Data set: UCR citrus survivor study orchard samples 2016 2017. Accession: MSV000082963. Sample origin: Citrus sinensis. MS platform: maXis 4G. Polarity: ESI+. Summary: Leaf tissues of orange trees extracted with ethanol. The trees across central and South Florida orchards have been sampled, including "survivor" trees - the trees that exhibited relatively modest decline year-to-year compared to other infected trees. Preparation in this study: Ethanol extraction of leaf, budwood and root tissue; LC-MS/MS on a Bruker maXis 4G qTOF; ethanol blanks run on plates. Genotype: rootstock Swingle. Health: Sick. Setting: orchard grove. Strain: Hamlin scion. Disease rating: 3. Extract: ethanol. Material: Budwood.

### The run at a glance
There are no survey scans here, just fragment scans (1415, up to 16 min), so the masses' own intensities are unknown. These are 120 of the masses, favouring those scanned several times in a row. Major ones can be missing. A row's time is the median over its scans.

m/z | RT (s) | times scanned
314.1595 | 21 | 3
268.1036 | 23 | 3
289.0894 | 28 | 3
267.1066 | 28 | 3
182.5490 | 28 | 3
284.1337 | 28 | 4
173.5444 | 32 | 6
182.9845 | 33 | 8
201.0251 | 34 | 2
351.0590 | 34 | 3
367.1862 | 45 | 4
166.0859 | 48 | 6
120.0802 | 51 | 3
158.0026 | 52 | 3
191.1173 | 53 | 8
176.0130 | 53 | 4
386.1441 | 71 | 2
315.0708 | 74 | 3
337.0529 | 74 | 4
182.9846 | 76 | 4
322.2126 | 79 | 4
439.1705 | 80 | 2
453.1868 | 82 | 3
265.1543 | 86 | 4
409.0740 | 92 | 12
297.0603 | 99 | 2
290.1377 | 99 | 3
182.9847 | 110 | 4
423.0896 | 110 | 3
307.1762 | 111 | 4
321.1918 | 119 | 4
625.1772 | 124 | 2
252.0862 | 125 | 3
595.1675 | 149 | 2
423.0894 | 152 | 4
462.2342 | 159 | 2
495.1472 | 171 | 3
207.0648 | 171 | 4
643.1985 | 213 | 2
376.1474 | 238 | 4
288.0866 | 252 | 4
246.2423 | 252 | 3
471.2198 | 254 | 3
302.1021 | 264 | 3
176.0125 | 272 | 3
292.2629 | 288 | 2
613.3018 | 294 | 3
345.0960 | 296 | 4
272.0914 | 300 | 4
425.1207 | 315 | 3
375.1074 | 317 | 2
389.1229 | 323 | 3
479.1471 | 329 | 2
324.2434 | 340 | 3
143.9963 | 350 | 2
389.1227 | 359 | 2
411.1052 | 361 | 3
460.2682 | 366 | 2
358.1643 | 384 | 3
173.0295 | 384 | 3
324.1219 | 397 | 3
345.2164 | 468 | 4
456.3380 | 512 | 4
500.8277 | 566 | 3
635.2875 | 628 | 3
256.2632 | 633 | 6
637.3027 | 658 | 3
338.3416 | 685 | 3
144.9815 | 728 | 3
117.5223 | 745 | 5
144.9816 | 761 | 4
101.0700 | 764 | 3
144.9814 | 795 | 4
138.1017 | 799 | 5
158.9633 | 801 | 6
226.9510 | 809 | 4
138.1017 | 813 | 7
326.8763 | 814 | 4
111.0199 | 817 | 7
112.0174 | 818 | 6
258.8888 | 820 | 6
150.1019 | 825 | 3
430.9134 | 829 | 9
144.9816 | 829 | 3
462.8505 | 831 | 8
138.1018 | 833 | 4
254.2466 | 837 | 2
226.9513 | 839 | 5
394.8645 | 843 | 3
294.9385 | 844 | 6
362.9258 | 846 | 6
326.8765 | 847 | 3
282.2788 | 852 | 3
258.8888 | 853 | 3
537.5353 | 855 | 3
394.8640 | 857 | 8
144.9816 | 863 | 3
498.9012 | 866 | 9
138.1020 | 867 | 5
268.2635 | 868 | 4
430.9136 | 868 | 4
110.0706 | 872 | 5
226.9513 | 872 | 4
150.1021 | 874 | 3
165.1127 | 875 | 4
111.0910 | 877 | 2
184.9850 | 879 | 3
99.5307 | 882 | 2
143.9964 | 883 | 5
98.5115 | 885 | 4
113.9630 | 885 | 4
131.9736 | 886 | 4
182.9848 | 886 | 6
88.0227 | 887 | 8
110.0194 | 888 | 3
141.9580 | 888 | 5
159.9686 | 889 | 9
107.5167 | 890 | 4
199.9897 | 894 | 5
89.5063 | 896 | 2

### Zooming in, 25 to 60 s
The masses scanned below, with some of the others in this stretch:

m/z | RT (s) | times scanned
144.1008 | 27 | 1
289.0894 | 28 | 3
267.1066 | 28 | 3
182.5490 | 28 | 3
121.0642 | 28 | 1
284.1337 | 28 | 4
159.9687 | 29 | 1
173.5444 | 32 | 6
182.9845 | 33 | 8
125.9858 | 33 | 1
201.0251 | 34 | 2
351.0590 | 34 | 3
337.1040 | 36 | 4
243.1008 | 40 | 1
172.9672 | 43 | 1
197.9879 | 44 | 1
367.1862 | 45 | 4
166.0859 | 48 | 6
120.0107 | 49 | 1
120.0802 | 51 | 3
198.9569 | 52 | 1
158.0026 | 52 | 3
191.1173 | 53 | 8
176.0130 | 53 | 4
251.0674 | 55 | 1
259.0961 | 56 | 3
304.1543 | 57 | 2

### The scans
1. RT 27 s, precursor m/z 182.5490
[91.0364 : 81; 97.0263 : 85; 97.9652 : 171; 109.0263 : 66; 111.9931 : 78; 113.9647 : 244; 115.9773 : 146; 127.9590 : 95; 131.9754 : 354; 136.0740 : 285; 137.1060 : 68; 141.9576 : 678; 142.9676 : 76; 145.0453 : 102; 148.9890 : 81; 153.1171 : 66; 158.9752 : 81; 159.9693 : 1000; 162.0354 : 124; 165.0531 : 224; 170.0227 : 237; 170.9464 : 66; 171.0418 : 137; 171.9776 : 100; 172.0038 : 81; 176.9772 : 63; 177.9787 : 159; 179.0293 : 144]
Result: Likely inorganic or metal-containing ion.

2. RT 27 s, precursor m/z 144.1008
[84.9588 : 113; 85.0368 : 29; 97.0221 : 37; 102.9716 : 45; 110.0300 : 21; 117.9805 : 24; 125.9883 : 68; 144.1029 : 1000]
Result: Best ion formula, uncertain: C7H14NO2+. A better scan would help confirm this.

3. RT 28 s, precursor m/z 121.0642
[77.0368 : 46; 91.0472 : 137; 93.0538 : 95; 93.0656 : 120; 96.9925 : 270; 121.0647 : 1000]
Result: Ion formula C8H9O+; adduct and structure open. A better scan would help confirm this.

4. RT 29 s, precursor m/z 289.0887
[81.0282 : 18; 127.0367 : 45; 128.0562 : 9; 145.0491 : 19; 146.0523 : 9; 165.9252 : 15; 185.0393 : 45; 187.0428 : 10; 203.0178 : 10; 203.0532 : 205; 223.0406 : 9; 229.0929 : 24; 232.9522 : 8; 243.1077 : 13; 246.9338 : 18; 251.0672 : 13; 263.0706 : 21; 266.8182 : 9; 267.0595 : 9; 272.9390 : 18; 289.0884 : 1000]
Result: Ion C10H18NaO8+, likely [M+Na]+ of C10H18O8; structure open. A better scan would help confirm this.
Peak assignments: 127.0367 C4H8NaO3+ (loss of C6H10O5); 145.0491 C6H9O4+ (loss of C4H9NaO4); 223.0406 C5H12NaO8+ (loss of C5H6); 229.0929 C7H17O8+ (loss of C3HNa); 289.0884 precursor
Ranked candidates for C10H18O8 [M+Na]+: CC(C)(OC1OC(CO)C(O)C(O)C1O)C(=O)O (0.45); none of these (0.55)

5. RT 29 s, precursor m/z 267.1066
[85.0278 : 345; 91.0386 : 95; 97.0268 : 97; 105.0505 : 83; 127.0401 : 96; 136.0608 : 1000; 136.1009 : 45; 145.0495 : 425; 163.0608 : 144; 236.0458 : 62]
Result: Comes out with scan 4, and together they fit one molecule, C10H18O8, as [M+Na]+ there and [M+H]+ here. That would make the ion C10H19O8+.

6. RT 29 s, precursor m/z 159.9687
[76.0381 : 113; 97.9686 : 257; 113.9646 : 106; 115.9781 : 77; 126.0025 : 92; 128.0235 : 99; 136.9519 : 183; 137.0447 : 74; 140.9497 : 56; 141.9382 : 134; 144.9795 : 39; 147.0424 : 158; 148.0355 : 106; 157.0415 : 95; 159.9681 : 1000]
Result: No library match. Formula: undetermined. Mass differences fit CO2 to 115.9781.

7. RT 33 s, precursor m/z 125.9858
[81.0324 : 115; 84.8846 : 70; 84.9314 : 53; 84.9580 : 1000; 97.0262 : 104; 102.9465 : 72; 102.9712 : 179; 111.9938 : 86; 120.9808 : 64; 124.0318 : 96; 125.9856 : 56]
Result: Likely calcium adduct ion: CaC3H4NO2+.

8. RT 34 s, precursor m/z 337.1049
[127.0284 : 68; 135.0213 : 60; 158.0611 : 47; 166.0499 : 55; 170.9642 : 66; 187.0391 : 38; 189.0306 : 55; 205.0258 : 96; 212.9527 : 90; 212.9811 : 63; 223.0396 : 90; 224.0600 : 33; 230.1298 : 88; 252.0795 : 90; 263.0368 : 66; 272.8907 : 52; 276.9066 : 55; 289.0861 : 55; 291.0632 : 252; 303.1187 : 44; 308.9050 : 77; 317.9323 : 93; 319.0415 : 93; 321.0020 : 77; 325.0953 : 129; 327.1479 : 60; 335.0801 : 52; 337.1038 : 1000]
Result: Best ion formula, uncertain: C18H18NaO5+. Another ion of the same compound would help confirm this.

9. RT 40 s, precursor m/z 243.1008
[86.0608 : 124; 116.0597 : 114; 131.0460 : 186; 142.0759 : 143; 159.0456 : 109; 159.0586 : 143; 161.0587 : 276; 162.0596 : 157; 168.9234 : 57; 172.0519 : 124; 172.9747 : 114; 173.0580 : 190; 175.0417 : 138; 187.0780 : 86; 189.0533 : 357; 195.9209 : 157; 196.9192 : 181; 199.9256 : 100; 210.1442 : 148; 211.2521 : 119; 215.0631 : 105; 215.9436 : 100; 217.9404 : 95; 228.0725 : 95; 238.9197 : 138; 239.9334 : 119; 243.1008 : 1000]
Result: Best ion formula, uncertain: C15H15O3+.

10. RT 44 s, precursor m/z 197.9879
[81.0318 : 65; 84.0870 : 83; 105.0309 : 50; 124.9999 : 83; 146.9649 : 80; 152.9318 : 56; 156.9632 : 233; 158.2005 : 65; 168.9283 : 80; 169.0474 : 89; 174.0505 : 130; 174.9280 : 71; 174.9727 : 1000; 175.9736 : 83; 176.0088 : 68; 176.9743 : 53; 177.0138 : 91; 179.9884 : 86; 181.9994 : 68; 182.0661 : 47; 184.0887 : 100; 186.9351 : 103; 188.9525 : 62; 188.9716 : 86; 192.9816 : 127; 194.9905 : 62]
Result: Likely inorganic or metal-containing ion. A better scan would help confirm this.

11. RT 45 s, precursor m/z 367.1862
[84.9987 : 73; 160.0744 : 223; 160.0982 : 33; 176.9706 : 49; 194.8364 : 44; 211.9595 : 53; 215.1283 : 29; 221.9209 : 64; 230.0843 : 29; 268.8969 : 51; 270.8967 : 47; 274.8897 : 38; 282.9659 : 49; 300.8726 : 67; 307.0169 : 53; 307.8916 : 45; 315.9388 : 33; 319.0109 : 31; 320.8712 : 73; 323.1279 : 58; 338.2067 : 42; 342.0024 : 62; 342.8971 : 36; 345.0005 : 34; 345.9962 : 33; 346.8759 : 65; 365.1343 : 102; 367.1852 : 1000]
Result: Ion formula C18H27N2O6+; adduct and structure open. A better scan would help confirm this.

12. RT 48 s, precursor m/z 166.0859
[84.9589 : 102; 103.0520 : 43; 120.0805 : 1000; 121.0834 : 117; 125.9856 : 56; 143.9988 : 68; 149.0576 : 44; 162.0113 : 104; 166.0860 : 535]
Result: Ion C9H12NO2+, likely [M+H]+ of C9H11NO2; structure open. A better scan would help confirm this.
Peak assignments: 120.0805 C8H10N+ (loss of CH2O2); 166.0860 precursor
Ranked candidates: Cinnamic acid, O=C(O)C=Cc1ccccc1 as [M+NH4]+ (0.17); Phenylalanine, NC(Cc1ccccc1)C(=O)O as [M+H]+ (0.06); none of these (0.77)

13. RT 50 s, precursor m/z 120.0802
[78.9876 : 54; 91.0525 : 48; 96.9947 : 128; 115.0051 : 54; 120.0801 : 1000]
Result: Best ion formula, uncertain: C8H10N+. A better scan would help confirm this.

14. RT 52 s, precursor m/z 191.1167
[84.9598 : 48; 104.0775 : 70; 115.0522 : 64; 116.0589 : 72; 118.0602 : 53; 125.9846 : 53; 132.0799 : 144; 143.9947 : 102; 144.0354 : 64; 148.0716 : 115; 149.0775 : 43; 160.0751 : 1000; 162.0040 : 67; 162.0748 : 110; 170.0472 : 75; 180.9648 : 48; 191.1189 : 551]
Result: Ion C11H15N2O+, likely [M+H]+ of C11H14N2O; structure open. A better scan would help confirm this.
Peak assignments: 132.0799 C9H10N+ (loss of C2H5NO); 160.0751 C10H10NO+ (loss of CH5N); 191.1189 precursor
Ranked candidates for C11H14N2O [M+H]+: N-Methylserotonin, CNCCc1c[nH]c2ccc(O)cc12 (0.20); Norpsilocin, CNCCc1c[nH]c2cccc(O)c12 (0.06); alline, CN1CCC2(O)c3ccccc3NC12 (0.04); none of these (0.70)

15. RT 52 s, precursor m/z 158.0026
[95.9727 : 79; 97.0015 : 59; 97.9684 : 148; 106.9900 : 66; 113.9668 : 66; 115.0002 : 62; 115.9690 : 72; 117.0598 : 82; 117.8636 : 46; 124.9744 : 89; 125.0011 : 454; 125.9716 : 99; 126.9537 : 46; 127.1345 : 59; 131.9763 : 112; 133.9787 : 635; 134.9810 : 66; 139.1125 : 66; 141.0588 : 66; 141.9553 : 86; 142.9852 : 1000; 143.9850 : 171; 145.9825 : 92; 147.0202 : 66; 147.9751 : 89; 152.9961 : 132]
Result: Likely inorganic or metal-containing ion.

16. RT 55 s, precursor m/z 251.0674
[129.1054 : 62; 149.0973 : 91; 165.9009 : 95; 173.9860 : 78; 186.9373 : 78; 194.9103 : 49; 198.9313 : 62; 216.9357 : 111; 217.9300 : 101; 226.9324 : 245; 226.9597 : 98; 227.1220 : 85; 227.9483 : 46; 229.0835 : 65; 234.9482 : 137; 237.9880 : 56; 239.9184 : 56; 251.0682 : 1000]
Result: Ion formula C14H12NaO3+; adduct and structure open. Another ion of the same compound would help confirm this.

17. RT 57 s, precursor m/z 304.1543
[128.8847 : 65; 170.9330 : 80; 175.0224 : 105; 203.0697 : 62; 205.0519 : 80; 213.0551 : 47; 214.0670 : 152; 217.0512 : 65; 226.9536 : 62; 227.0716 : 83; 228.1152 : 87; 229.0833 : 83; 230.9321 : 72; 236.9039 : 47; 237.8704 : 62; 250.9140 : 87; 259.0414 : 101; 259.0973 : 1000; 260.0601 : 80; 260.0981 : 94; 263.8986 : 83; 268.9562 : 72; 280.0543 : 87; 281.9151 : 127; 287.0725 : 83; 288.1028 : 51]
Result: Best ion formula, uncertain: C17H22NO4+.
Peak assignments: 203.0697 C12H11O3+ (loss of C5H11NO); 217.0512 C12H9O4+ (loss of C5H13N); 227.0716 C14H11O3+; 259.0973 C15H15O4+ (loss of C2H7N)

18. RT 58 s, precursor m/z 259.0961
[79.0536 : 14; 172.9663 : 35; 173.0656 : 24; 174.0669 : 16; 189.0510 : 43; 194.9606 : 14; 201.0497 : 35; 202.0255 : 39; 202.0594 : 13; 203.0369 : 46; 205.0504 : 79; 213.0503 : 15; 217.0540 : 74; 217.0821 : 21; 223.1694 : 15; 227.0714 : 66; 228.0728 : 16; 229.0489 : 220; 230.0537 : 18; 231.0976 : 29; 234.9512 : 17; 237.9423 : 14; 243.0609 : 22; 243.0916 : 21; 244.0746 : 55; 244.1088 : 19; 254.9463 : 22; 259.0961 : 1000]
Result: Ion formula C15H15O4+; adduct and structure open. A better scan would help confirm this.
Peak assignments: 79.0536 C6H7+ (loss of C9H8O4); 205.0504 C11H9O4+ (loss of C4H6); 227.0714 C14H11O3+ (loss of CH4O); 229.0489 C13H9O4+ (loss of C2H6); 259.0961 precursor

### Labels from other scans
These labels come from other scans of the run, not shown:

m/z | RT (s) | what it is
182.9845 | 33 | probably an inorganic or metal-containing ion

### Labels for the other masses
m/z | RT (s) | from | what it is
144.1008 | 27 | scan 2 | tentatively C7H14NO2+
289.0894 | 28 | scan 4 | probably C10H18O8 [M+Na]+
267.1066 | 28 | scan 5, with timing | probably [M+H]+ of the molecule that gives 289.0894 (C10H18O8)
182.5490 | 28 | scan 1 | probably an inorganic or metal-containing ion
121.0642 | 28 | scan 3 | probably C8H9O+
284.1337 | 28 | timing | probably [M+NH4]+ of the molecule that gives 289.0894 (C10H18O8)
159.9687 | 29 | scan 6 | unlabelled
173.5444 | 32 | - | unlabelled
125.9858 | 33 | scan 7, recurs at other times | probably a calcium adduct ion (perhaps background, or a peak's tail)
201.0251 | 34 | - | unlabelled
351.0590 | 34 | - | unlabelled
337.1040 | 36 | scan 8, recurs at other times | tentatively C18H18NaO5+ (perhaps background, or a peak's tail)
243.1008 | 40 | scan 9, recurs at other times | tentatively C15H15O3+ (perhaps background, or a peak's tail)
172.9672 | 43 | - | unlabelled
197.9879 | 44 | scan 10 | probably an inorganic or metal-containing ion
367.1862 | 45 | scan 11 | probably C18H27N2O6+
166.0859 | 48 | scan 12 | probably C9H11NO2 [M+H]+
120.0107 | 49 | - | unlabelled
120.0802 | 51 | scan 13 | tentatively C8H10N+
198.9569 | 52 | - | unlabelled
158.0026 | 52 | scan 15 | probably an inorganic or metal-containing ion
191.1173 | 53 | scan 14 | probably C11H14N2O [M+H]+
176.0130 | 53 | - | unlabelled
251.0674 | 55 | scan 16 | probably C14H12NaO3+
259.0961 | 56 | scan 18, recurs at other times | probably C15H15O4+ (perhaps background, or a peak's tail)
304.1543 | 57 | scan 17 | tentatively C17H22NO4+

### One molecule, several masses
- At 28 s, 3 masses probably come from one molecule, C10H18O8: 289.0894 [M+Na]+, 267.1066 [M+H]+ and 284.1337 [M+NH4]+.